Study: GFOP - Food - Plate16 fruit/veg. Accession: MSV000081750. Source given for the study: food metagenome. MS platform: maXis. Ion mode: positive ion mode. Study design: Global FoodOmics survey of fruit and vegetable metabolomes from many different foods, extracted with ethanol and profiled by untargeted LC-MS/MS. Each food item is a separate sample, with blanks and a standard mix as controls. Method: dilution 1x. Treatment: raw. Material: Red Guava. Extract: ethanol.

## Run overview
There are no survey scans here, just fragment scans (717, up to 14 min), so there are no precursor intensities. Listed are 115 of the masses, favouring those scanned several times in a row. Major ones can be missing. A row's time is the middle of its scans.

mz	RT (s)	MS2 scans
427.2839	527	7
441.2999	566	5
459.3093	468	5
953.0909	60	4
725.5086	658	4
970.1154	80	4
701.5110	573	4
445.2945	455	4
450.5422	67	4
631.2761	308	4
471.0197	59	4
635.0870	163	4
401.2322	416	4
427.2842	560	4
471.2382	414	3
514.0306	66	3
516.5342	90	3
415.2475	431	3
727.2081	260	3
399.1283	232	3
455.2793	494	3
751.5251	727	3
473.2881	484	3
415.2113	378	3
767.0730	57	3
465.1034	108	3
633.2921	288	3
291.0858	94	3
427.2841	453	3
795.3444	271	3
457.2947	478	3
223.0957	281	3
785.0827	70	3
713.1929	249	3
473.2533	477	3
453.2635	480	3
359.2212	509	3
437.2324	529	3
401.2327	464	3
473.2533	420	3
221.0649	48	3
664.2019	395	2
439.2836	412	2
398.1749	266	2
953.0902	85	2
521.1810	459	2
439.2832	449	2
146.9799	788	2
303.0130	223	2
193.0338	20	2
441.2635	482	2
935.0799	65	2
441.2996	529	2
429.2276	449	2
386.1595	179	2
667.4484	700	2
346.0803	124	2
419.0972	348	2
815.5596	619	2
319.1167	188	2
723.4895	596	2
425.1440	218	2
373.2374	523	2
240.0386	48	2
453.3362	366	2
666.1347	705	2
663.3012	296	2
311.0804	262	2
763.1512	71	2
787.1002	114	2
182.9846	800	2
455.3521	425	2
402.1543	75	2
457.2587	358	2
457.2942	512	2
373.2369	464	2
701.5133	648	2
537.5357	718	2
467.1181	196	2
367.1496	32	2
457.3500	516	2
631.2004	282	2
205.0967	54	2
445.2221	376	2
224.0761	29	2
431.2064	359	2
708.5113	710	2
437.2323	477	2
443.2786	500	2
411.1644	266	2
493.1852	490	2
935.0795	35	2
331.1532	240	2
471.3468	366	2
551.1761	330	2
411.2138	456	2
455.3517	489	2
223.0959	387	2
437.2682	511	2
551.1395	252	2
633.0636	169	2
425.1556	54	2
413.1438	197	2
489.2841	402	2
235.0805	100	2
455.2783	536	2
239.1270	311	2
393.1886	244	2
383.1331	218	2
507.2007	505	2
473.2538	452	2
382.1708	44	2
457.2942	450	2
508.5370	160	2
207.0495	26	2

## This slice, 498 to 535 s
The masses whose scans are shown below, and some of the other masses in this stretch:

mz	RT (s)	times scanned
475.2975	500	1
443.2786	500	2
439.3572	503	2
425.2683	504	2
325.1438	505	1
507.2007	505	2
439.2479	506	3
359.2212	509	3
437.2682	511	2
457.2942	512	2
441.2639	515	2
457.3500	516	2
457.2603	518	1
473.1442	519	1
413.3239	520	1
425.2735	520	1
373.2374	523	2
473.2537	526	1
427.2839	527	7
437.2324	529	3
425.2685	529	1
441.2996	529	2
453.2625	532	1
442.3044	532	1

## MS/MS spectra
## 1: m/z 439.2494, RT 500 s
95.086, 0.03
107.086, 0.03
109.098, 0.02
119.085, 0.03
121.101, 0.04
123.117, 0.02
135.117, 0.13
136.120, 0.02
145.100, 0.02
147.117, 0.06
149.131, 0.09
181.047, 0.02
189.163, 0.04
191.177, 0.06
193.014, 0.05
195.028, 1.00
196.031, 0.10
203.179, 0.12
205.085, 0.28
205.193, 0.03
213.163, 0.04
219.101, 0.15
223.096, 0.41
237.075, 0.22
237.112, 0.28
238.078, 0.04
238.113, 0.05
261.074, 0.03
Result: Best ion formula, uncertain: C27H35O5+.
Peak assignments: m/z 135.117 C10H15+; m/z 147.117 C11H15+; m/z 189.163 C14H21+; m/z 193.014 C9H5O5+; m/z 195.028 C9H7O5+; m/z 203.179 C15H23+; m/z 205.085 C12H13O3+; m/z 213.163 C16H21+; m/z 219.101 C13H15O3+; m/z 223.096 C12H15O4+; m/z 237.075 C12H13O5+; m/z 237.112 C13H17O4+

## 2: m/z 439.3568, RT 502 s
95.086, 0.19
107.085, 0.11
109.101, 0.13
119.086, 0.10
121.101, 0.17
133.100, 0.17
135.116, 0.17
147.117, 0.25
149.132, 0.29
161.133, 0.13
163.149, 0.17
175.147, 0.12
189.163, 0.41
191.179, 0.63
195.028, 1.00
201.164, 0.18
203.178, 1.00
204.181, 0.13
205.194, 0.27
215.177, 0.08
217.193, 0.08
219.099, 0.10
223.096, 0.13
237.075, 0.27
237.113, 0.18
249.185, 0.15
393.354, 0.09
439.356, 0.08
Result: The ion is C30H47O2+.

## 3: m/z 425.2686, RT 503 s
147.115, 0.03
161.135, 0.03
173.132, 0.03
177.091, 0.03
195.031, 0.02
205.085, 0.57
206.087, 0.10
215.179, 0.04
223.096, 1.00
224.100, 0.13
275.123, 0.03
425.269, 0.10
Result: Best ion formula, uncertain: C27H37O4+. This ion alone may not settle the call.
Peak assignments: m/z 205.085 C12H13O3+; m/z 223.096 C12H15O4+; m/z 425.269 C27H37O4+ precursor

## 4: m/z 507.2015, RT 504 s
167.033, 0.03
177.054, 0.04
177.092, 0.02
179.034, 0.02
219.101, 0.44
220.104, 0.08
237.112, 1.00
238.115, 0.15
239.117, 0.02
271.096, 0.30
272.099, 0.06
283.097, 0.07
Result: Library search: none. No confident formula.

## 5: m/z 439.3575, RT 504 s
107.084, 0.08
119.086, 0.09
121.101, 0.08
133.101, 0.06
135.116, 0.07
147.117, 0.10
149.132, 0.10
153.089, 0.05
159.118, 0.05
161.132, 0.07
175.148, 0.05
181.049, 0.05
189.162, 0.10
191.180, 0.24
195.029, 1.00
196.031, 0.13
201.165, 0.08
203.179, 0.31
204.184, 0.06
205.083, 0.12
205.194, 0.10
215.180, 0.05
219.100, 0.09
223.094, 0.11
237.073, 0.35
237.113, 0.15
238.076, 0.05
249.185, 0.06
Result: The ion is C30H47O2+. Some main peaks are unassigned, so the spectrum may be mixed.

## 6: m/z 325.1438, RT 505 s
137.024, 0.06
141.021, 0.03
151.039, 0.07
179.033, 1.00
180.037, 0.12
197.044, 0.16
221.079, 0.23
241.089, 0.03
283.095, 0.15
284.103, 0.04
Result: Best ion formula, uncertain: C20H21O4+.
Peak assignments: m/z 137.024 C7H5O3+; m/z 151.039 C8H7O3+; m/z 179.033 C9H7O4+; m/z 283.095 C17H15O4+ (C3H6 lost)

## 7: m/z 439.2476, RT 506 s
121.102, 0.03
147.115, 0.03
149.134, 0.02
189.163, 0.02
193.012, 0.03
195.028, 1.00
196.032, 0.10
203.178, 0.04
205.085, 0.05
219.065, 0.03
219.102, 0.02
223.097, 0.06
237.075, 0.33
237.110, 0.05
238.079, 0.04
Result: Best ion formula, uncertain: C27H35O5+.
Peak assignments: m/z 195.028 C9H7O5+; m/z 205.085 C12H13O3+; m/z 223.097 C12H15O4+; m/z 237.075 C12H13O5+

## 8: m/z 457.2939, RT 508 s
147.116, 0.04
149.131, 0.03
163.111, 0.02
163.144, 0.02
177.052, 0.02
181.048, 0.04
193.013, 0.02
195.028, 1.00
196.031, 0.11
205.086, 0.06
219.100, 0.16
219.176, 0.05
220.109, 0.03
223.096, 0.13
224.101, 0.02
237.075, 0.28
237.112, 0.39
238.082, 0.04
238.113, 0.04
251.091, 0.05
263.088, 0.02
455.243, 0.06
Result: Ion C28H41O5+, likely [M+H]+ of C28H40O5; structure open. Class: Prenol lipids.
Peak assignments: m/z 195.028 C9H7O5+; m/z 205.086 C12H13O3+; m/z 219.100 C13H15O3+; m/z 223.096 C12H15O4+; m/z 237.075 C12H13O5+; m/z 237.112 C13H17O4+; m/z 251.091 C13H15O5+

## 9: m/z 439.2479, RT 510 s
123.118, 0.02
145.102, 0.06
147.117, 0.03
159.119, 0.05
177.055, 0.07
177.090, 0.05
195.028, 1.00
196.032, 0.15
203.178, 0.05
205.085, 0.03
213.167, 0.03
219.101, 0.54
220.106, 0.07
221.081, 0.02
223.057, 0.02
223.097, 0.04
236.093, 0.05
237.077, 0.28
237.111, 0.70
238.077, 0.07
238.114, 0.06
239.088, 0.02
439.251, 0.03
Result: Best ion formula, uncertain: C27H35O5+.
Peak assignments: m/z 145.102 C11H13+; m/z 177.055 C10H9O3+; m/z 195.028 C9H7O5+; m/z 219.101 C13H15O3+; m/z 223.097 C12H15O4+; m/z 237.111 C13H17O4+; m/z 439.251 C27H35O5+ precursor

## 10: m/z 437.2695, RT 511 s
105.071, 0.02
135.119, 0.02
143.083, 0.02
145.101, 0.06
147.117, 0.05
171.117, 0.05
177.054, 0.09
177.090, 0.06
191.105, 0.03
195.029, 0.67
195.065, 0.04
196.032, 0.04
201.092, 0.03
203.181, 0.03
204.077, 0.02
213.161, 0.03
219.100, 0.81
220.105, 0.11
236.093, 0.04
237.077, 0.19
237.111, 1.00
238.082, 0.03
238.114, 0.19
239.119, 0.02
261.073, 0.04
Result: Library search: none. No confident formula. By mass alone: 147.117 C11H15+, 145.101 C11H13+.

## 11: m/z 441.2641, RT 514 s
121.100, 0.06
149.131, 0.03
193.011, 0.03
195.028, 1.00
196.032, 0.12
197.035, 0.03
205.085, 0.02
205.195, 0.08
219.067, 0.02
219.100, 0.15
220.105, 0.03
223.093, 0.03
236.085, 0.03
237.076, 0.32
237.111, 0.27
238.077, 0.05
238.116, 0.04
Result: Ion C27H37O5+, likely [M+H]+ of C27H36O5; structure open.
Possible structures (probability): CC(C)CC1c2c(O)c(C=O)c(O)c(C=O)c2OC23CCC1(C)C2C1C(CC3C)C1(C)C as [M+H]+: 0.17; CCCC1c2c(O)c(C=O)c(O)c(C=O)c2OC2(C)CCC3C(C=C(C)CCC12)C3(C)C as [M+H]+: 0.16; CC(C)CC(c1c(O)c(C=O)c(O)c(C=O)c1O)C1CCC(C)(O)C2C1CCC1C2C1(C)C as [M+H-H2O]+: 0.06; C=C1CCC2C(C3C1CCC3(C)Cc1c(O)c(C=O)c(O)c(C(=O)CCC)c1O)C2(C)C as [M+H]+: 0.03; something else: 0.58
Peak assignments: m/z 121.100 C9H13+; m/z 195.028 C9H7O5+; m/z 205.195 C15H25+; m/z 219.100 C13H15O3+; m/z 237.076 C12H13O5+; m/z 237.111 C13H17O4+

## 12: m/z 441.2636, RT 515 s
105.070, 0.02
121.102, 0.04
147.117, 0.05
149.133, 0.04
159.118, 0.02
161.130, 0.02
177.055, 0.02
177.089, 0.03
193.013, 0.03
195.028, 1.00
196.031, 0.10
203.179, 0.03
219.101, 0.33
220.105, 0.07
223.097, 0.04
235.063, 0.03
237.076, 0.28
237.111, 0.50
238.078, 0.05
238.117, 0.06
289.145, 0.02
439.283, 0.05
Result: Ion C27H37O5+, likely [M+H]+ of C27H36O5; structure open.
Possible structures (probability): CC(C)CC1c2c(O)c(C=O)c(O)c(C=O)c2OC23CCC1(C)C2C1C(CC3C)C1(C)C as [M+H]+: 0.17; CCCC1c2c(O)c(C=O)c(O)c(C=O)c2OC2(C)CCC3C(C=C(C)CCC12)C3(C)C as [M+H]+: 0.16; CC(C)CC(c1c(O)c(C=O)c(O)c(C=O)c1O)C1CCC(C)(O)C2C1CCC1C2C1(C)C as [M+H-H2O]+: 0.06; C=C1CCC2C(C3C1CCC3(C)Cc1c(O)c(C=O)c(O)c(C(=O)CCC)c1O)C2(C)C as [M+H]+: 0.03; something else: 0.58
Peak assignments: m/z 147.117 C11H15+; m/z 195.028 C9H7O5+; m/z 219.101 C13H15O3+; m/z 237.076 C12H13O5+; m/z 237.111 C13H17O4+

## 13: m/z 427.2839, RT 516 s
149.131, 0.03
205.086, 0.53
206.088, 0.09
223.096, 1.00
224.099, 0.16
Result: Best ion formula, uncertain: C27H39O4+.
Peak assignments: m/z 205.086 C12H13O3+; m/z 223.096 C12H15O4+

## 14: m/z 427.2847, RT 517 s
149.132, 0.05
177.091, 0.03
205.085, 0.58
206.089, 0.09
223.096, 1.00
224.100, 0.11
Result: Best ion formula, uncertain: C27H39O4+.
Peak assignments: m/z 149.132 C11H17+; m/z 205.085 C12H13O3+; m/z 223.096 C12H15O4+

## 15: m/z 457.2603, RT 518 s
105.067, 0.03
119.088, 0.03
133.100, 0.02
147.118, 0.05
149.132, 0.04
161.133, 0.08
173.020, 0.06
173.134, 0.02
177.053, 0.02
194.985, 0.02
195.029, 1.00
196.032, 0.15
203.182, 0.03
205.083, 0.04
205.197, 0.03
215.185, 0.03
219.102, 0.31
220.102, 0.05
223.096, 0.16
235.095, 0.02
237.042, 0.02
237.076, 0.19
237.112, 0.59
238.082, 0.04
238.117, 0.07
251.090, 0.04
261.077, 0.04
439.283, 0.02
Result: Best ion formula, uncertain: C27H37O6+.
Peak assignments: m/z 161.133 C12H17+; m/z 195.029 C9H7O5+; m/z 219.102 C13H15O3+; m/z 223.096 C12H15O4+; m/z 237.076 C12H13O5+; m/z 237.112 C13H17O4+; m/z 251.090 C13H15O5+

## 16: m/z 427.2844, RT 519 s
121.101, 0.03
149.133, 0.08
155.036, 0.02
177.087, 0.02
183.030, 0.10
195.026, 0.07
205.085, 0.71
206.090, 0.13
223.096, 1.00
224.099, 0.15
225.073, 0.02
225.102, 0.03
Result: Best ion formula, uncertain: C27H39O4+.
Peak assignments: m/z 149.133 C11H17+; m/z 205.085 C12H13O3+; m/z 223.096 C12H15O4+

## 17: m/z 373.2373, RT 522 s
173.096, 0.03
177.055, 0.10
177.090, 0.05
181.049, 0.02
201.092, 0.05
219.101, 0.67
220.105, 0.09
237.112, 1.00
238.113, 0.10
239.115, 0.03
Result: Ion C23H33O4+, likely [M+H]+ of C23H32O4; structure open.
Peak assignments: m/z 177.090 C11H13O2+; m/z 219.101 C13H15O3+; m/z 237.112 C13H17O4+

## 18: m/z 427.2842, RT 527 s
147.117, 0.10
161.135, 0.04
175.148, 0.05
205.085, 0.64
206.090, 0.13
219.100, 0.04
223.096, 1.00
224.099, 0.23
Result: Best ion formula, uncertain: C27H39O4+.
Peak assignments: m/z 147.117 C11H15+; m/z 175.148 C13H19+; m/z 205.085 C12H13O3+; m/z 223.096 C12H15O4+

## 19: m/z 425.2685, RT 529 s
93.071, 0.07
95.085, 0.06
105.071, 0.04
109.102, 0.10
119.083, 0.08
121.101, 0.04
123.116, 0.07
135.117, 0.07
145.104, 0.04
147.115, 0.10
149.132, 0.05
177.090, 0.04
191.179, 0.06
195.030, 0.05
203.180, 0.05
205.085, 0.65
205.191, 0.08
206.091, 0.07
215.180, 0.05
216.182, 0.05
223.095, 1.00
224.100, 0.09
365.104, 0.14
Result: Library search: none. No confident formula. By mass alone: 149.132 C11H17+, 135.117 C10H15+, 123.116 C9H15+, 95.085 C7H11+.

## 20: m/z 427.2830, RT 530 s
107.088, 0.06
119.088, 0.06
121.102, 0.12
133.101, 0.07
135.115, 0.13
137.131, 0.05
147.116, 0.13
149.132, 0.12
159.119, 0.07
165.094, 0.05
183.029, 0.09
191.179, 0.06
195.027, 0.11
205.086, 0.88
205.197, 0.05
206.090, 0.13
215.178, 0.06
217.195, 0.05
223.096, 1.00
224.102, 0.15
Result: Best ion formula, uncertain: C27H39O4+.
Peak assignments: m/z 133.101 C10H13+; m/z 147.116 C11H15+; m/z 149.132 C11H17+; m/z 191.179 C14H23+; m/z 205.086 C12H13O3+; m/z 217.195 C16H25+; m/z 223.096 C12H15O4+

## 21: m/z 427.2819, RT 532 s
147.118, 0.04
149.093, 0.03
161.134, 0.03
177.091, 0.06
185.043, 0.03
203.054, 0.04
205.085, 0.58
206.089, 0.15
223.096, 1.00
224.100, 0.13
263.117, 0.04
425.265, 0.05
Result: Best ion formula, uncertain: C27H39O4+.
Peak assignments: m/z 177.091 C11H13O2+; m/z 205.085 C12H13O3+; m/z 223.096 C12H15O4+

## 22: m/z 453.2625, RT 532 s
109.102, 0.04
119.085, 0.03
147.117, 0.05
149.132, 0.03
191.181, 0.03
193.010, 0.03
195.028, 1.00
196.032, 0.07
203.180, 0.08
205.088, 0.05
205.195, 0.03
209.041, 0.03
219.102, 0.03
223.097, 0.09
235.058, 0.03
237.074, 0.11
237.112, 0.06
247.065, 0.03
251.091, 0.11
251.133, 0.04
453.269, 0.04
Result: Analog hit: Macrocarpal B | CC(C)CC(c1c(O)c(C=O)c(O)c(C=O)c1O)C1(C)CCC2C1C1C(CCC2(C)O)C1(C)C | [M+H-H2O]+ | delta -2.0157 | -H2. Ion formula C28H37O5+. The scaffold is a hypothesis.
Peak assignments: m/z 119.085 C9H11+; m/z 147.117 C11H15+; m/z 149.132 C11H17+; m/z 195.028 C9H7O5+; m/z 203.180 C15H23+; m/z 205.195 C15H25+; m/z 251.091 C13H15O5+

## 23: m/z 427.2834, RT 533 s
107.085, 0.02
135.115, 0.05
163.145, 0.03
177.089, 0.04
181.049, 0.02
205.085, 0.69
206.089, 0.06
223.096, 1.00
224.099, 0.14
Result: Best ion formula, uncertain: C27H39O4+.
Peak assignments: m/z 205.085 C12H13O3+; m/z 223.096 C12H15O4+

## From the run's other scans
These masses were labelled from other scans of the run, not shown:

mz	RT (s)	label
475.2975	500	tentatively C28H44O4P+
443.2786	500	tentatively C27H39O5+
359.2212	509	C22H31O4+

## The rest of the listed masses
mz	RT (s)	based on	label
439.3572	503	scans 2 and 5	probably C30H47O2+
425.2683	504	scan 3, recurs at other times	tentatively C27H37O4+ (perhaps background, or a peak's tail)
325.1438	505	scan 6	tentatively C20H21O4+
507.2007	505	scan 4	not assigned
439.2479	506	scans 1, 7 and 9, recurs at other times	tentatively C27H35O5+ (perhaps background, or a peak's tail)
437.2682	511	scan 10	not assigned
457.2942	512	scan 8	probably C28H40O5 [M+H]+
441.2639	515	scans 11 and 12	probably C27H36O5 [M+H]+
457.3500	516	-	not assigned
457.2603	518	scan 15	tentatively C27H37O6+
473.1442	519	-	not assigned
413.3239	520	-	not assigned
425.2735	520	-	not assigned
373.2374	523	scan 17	probably C23H32O4 [M+H]+
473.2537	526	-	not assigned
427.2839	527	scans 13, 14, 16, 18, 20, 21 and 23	tentatively C27H39O4+
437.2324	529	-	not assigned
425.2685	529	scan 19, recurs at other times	not assigned (perhaps background, or a peak's tail)
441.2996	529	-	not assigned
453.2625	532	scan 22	C28H37O5+
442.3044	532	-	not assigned